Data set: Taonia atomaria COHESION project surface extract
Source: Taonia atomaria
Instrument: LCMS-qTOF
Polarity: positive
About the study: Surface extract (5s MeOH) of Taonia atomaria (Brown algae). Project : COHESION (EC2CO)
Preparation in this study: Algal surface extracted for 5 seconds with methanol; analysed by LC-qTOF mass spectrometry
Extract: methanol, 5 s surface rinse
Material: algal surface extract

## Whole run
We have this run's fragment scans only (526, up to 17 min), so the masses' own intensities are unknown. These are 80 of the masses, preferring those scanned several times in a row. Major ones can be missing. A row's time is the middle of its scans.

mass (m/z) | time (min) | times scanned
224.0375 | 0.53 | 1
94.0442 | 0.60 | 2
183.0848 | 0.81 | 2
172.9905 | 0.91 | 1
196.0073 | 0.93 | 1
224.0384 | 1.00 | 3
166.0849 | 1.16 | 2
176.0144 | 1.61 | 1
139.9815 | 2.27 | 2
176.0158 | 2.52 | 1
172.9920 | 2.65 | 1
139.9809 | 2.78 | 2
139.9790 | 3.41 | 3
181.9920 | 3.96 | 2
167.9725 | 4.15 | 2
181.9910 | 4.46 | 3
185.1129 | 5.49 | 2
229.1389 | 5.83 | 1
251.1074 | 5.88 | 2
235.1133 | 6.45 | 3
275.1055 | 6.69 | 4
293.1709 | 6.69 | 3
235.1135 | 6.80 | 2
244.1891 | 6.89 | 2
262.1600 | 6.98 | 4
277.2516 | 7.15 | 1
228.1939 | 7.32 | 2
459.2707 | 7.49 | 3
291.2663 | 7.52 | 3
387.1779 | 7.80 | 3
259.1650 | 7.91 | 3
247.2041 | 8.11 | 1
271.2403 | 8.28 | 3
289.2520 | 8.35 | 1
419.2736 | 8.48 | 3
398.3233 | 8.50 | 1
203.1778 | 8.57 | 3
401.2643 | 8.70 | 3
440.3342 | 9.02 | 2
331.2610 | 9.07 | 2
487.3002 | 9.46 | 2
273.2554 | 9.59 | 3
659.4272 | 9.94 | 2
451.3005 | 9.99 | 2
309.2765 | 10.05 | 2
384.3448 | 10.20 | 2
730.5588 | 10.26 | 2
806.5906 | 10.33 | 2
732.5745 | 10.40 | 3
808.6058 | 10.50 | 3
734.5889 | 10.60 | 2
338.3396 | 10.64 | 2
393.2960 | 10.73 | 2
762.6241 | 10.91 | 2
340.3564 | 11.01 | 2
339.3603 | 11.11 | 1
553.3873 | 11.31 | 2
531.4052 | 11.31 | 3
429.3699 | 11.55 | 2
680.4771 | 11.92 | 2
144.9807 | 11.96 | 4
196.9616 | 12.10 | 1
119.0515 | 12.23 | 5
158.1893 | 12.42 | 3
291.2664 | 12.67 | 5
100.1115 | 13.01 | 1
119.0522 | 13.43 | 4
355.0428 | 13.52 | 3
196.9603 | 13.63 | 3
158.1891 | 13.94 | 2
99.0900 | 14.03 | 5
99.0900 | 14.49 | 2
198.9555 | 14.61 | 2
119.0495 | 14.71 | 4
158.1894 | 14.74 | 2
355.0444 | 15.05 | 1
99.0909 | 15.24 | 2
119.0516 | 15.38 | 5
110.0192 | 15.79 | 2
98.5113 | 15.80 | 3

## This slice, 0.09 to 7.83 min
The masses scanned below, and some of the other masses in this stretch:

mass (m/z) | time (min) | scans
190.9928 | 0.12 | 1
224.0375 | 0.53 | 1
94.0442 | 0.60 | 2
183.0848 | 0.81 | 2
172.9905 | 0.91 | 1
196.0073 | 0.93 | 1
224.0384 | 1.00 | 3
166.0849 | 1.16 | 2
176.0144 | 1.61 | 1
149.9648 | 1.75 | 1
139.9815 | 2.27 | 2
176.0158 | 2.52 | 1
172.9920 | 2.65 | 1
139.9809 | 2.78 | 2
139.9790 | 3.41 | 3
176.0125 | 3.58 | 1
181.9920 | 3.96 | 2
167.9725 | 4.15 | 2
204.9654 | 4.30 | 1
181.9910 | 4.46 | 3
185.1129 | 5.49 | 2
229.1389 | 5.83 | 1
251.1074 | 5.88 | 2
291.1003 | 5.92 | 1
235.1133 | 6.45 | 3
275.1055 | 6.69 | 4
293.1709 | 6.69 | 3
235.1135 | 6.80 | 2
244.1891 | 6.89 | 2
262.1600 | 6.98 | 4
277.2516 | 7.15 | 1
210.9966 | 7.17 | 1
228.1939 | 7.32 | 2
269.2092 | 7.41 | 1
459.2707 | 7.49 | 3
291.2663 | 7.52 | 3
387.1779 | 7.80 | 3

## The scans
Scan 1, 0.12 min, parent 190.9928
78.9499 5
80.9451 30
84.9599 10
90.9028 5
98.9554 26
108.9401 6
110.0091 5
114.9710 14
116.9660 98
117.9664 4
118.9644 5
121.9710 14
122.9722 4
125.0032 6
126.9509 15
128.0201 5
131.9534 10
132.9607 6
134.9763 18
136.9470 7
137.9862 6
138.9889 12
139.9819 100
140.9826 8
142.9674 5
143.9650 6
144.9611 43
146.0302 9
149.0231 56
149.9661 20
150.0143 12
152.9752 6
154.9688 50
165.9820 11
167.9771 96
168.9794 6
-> Reads as inorganic or metal-containing ion. (p = 0.80)

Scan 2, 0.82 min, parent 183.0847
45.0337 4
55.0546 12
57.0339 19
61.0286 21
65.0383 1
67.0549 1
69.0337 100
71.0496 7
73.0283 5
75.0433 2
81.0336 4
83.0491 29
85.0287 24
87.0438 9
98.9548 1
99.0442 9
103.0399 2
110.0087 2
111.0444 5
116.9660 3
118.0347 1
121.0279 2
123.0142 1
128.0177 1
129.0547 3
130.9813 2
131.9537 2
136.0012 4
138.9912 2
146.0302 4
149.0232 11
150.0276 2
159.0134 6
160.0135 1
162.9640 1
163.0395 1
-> Level 3: C6H14O6 | [M+H]+ | Mannitol or isomer | OCC(O)C(O)C(O)C(O)CO. (Organic oxygen compounds / Organooxygen compounds).
Peaks:
  55.0546 C4H7+
  57.0339 C3H5O+
  61.0286 C2H5O2+
  65.0383 C5H5+
  67.0549 C5H7+
  69.0337 C4H5O+
  71.0496 C4H7O+
  73.0283 C3H5O2+
  75.0433 C3H7O2+
  81.0336 C5H5O+
  83.0491 C5H7O+
  85.0287 C4H5O2+
  87.0438 C4H7O2+
  99.0442 C5H7O2+
  103.0399 C4H7O3+
  111.0444 C6H7O2+
  129.0547 C6H9O3+

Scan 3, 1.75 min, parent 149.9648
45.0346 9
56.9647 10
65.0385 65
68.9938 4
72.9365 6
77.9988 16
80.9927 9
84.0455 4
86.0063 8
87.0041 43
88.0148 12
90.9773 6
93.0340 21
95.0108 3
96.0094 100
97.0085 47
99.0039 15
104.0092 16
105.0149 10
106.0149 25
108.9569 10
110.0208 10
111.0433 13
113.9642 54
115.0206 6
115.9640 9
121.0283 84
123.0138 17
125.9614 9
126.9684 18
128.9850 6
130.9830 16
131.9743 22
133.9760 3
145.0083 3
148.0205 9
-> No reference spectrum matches. No formula scored well.

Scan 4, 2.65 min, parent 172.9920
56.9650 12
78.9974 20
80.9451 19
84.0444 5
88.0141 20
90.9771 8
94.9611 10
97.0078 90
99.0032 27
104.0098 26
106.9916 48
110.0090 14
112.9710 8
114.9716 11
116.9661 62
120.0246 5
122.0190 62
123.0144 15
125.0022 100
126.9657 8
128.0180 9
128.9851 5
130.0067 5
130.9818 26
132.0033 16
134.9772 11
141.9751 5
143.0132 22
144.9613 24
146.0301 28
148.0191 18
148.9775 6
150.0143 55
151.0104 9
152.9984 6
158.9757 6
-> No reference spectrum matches. No formula scored well. Precursor loses C2H4 to 144.9613, C2H2O to 130.9818.

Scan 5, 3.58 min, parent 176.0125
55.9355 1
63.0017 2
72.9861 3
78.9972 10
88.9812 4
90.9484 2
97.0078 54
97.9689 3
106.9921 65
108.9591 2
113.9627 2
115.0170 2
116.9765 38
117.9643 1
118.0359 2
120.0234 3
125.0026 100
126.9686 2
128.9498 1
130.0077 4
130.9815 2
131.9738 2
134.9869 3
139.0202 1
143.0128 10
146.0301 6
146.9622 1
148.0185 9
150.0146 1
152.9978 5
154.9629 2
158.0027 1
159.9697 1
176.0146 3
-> Reads as calcium adduct ion (CaC8H8O2+). (p = 0.65)

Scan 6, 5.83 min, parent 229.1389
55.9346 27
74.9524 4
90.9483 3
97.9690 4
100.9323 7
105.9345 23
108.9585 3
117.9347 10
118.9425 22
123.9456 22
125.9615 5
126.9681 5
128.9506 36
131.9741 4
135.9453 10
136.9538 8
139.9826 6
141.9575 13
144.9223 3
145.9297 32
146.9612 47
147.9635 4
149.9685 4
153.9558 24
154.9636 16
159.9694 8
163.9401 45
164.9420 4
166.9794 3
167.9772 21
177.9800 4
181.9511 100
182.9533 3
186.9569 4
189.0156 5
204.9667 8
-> Reads as inorganic or metal-containing ion. (p = 0.80)

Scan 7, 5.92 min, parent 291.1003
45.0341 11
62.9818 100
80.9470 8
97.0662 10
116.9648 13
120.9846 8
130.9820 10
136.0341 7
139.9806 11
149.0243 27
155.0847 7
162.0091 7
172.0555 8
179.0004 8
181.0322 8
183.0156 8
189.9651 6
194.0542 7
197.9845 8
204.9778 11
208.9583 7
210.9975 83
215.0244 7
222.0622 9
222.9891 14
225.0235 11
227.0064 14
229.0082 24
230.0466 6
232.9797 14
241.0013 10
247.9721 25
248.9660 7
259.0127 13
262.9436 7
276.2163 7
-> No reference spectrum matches. No formula scored well. By mass alone: 155.0847 C12H11+, 45.0341 C2H5O+.

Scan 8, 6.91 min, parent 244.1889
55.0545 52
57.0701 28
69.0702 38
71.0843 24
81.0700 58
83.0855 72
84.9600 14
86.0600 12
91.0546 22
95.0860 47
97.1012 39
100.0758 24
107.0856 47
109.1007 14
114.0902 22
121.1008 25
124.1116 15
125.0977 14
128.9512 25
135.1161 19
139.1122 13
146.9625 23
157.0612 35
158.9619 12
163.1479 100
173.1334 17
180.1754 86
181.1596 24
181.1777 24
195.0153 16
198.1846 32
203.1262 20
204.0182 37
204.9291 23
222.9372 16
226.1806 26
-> Likely formula C13H25NO3 ([M+H]+, ion C13H26NO3+). (p = 0.94). Likely class: Fatty Acyls.
Peaks:
  55.0545 C4H7+
  57.0701 C4H9+
  69.0702 C5H9+
  81.0700 C6H9+
  83.0855 C6H11+
  86.0600 C4H8NO+
  91.0546 C7H7+
  95.0860 C7H11+
  97.1012 C7H13+
  100.0758 C5H10NO+
  107.0856 C8H11+
  109.1007 C8H13+
  121.1008 C9H13+
  124.1116 C8H14N+
  135.1161 C10H15+
  139.1122 C9H15O+
  163.1479 C12H19+
  173.1334 C13H17+
  180.1754 C12H22N+
  181.1596 C12H21O+
  198.1846 C12H24NO+
  226.1806 C13H24NO2+
Candidates for C13H25NO3 [M+H]+, with the chance of each:
  13-amino-13-oxotridecanoic acid, NC(=O)CCCCCCCCCCCC(=O)O (in silico): 19%
  other: 81%

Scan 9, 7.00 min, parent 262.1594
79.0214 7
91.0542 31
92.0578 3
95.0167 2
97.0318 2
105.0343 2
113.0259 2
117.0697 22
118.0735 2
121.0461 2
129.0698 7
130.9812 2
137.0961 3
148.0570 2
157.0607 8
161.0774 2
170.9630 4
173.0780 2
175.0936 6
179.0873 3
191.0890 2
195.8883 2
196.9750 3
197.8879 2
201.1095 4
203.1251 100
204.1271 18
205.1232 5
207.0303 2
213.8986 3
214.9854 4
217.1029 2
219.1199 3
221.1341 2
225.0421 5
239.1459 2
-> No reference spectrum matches. No formula scored well. By mass alone: 129.0698 C10H9+, 117.0697 C9H9+, 91.0542 C7H7+.

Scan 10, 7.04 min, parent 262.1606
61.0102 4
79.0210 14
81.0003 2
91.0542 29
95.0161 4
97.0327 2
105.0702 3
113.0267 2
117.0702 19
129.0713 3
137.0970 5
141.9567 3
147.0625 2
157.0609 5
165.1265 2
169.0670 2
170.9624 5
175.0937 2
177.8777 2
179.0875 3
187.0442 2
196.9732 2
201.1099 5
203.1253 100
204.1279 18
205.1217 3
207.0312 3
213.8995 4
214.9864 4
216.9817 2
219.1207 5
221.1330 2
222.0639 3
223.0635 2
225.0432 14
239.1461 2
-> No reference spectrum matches. No formula scored well. By mass alone: 117.0702 C9H9+, 91.0542 C7H7+.

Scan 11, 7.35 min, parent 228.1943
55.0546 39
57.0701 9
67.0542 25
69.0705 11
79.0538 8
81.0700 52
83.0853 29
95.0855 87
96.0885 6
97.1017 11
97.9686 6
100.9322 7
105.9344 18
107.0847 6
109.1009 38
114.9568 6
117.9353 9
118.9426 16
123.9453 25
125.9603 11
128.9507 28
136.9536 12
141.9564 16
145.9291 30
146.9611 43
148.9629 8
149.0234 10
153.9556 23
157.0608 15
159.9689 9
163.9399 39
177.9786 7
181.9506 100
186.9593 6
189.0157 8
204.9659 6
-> Likely formula C13H22O2 ([M+NH4]+, ion C13H26NO2+). Some main peaks are unassigned, so the spectrum may be mixed.

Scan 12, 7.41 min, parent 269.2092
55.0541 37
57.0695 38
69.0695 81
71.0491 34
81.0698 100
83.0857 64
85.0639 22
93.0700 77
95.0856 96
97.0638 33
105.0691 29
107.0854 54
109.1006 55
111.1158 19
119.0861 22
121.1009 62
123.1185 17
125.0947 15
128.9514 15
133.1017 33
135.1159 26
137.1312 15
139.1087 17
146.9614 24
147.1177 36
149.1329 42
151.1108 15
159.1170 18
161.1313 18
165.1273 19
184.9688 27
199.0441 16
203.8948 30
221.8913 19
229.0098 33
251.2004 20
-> Ion formula C16H29O3+; adduct and structure open. (p = 0.97).
Peaks:
  55.0541 C4H7+
  57.0695 C4H9+
  69.0695 C5H9+
  71.0491 C4H7O+
  81.0698 C6H9+
  83.0857 C6H11+
  85.0639 C5H9O+
  93.0700 C7H9+
  95.0856 C7H11+
  97.0638 C6H9O+
  105.0691 C8H9+
  107.0854 C8H11+
  109.1006 C8H13+
  119.0861 C9H11+
  121.1009 C9H13+
  133.1017 C10H13+
  135.1159 C10H15+
  147.1177 C11H15+
  149.1329 C11H17+
  151.1108 C10H15O+
  165.1273 C11H17O+
  251.2004 C16H27O2+
Candidates for C16H28O3 [M+H]+, with the chance of each:
  oxacycloheptadecane-2,13-dione, O=C1CCCCCCCCCCC(=O)OCCCC1: 18%
  oxacycloheptadecane-2,14-dione, O=C1CCCCCCCCCCCC(=O)OCCC1: 11%
  other: 71%

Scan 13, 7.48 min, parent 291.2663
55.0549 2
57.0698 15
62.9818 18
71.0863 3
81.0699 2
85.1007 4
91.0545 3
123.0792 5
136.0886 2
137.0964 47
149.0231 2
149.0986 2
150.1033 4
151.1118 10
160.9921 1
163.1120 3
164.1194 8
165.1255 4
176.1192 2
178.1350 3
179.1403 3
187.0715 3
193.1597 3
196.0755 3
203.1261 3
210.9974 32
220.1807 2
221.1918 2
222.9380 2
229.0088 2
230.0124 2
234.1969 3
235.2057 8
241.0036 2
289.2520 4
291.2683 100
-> Ion formula probably C20H35O+. A better scan would help confirm this. (p = 0.77).
Peaks:
  57.0698 C4H9+
  71.0863 C5H11+
  85.1007 C6H13+
  91.0545 C7H7+
  137.0964 C9H13O+
  151.1118 C10H15O+
  163.1120 C11H15O+
  164.1194 C11H16O+•
  193.1597 C13H21O+
  235.2057 C16H27O+
  291.2683 C20H35O+ (precursor)

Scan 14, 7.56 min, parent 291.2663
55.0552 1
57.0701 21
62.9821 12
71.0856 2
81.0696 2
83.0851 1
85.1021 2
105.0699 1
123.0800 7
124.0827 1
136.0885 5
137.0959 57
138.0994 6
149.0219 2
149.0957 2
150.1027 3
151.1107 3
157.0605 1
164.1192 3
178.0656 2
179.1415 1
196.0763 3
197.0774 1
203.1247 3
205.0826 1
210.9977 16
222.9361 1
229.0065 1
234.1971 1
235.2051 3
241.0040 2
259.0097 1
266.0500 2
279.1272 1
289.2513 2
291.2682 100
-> Ion formula probably C20H35O+. A better scan would help confirm this. (p = 0.77).
Peaks:
  57.0701 C4H9+
  85.1021 C6H13+
  123.0800 C8H11O+
  137.0959 C9H13O+
  235.2051 C16H27O+
  291.2682 C20H35O+ (precursor)

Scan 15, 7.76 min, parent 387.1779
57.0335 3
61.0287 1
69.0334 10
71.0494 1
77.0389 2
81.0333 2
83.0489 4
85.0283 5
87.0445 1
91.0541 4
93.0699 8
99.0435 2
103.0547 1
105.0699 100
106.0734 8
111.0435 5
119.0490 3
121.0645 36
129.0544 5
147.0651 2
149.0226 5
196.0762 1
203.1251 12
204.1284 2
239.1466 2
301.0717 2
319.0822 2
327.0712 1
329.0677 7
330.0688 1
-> Likely formula C22H26O6 ([M+H]+, ion C22H27O6+). (p = 0.73).
Peaks:
  69.0334 C4H5O+
  83.0489 C5H7O+
  85.0283 C4H5O2+
  93.0699 C7H9+
  105.0699 C8H9+
  111.0435 C6H7O2+
  121.0645 C8H9O+
  129.0544 C6H9O3+
  149.0226 C8H5O3+
Candidates for C22H26O6 [M+H]+, with the chance of each:
  Cc1ccc(C2OC3COC(c4ccc(C)cc4)OC3C(C(O)CO)O2)cc1: 34%
  Cc1ccccc1C1(C)OC2COC(c3ccccc3)OC2C(C(O)CO)O1: 11%
  Cc1ccc(C2OCC(C(O)C(O)C3COC(c4ccc(C)cc4)O3)O2)cc1: 6%
  CC1(c2ccccc2)OC2COC(C)(c3ccccc3)OC2C(C(O)CO)O1: 5%
  Cc1ccc(C2OCC(C3OC(c4ccc(C)cc4)OC3C(O)CO)O2)cc1: 4%
  other: 40%

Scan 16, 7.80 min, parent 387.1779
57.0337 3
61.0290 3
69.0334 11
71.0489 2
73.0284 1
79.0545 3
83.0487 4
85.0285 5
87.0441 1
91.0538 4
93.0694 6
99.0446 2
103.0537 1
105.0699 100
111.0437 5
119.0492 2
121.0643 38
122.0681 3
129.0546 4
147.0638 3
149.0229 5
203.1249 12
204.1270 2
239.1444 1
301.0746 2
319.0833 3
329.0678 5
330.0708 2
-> Likely formula C22H26O6 ([M+H]+, ion C22H27O6+). (p = 0.73).
Peaks:
  69.0334 C4H5O+
  85.0285 C4H5O2+
  93.0694 C7H9+
  105.0699 C8H9+
  111.0437 C6H7O2+
  121.0643 C8H9O+
  149.0229 C8H5O3+
Candidates for C22H26O6 [M+H]+, with the chance of each:
  Cc1ccc(C2OC3COC(c4ccc(C)cc4)OC3C(C(O)CO)O2)cc1: 34%
  Cc1ccccc1C1(C)OC2COC(c3ccccc3)OC2C(C(O)CO)O1: 11%
  Cc1ccc(C2OCC(C(O)C(O)C3COC(c4ccc(C)cc4)O3)O2)cc1: 6%
  CC1(c2ccccc2)OC2COC(C)(c3ccccc3)OC2C(C(O)CO)O1: 5%
  Cc1ccc(C2OCC(C3OC(c4ccc(C)cc4)OC3C(O)CO)O2)cc1: 4%
  other: 40%

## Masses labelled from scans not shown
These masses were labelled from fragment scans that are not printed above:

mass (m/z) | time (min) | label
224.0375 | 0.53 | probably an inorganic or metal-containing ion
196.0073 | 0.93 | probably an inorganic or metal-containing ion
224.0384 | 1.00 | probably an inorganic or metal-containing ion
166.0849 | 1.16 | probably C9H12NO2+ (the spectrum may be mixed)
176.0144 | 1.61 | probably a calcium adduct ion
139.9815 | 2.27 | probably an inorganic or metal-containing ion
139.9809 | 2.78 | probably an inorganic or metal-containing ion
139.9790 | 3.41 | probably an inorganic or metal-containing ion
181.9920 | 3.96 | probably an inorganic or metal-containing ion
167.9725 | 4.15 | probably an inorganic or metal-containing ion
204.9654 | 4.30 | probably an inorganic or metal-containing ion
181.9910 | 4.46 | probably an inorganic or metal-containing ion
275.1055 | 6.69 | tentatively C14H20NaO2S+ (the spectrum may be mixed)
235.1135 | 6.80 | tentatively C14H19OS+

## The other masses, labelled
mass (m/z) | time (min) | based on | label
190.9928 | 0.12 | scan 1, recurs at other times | probably an inorganic or metal-containing ion (perhaps background, or a peak's tail)
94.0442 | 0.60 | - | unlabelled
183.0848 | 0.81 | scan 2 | tentatively Mannitol or an isomer, C6H14O6 [M+H]+
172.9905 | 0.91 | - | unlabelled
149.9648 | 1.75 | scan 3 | unlabelled
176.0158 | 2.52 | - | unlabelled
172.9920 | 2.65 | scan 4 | unlabelled
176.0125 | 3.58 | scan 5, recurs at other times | probably a calcium adduct ion (perhaps background, or a peak's tail)
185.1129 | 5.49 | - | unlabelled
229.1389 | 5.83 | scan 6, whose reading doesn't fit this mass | unlabelled
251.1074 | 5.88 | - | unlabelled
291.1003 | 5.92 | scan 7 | unlabelled
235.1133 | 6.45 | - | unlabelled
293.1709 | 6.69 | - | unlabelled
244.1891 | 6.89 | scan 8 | probably C13H25NO3 [M+H]+
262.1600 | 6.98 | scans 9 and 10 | unlabelled
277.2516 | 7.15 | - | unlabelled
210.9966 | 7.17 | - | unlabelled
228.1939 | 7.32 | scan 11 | probably C13H22O2 [M+NH4]+ (the spectrum may be mixed)
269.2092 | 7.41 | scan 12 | C16H29O3+
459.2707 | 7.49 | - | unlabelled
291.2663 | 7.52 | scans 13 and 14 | tentatively C20H35O+
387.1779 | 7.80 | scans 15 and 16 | probably C22H26O6 [M+H]+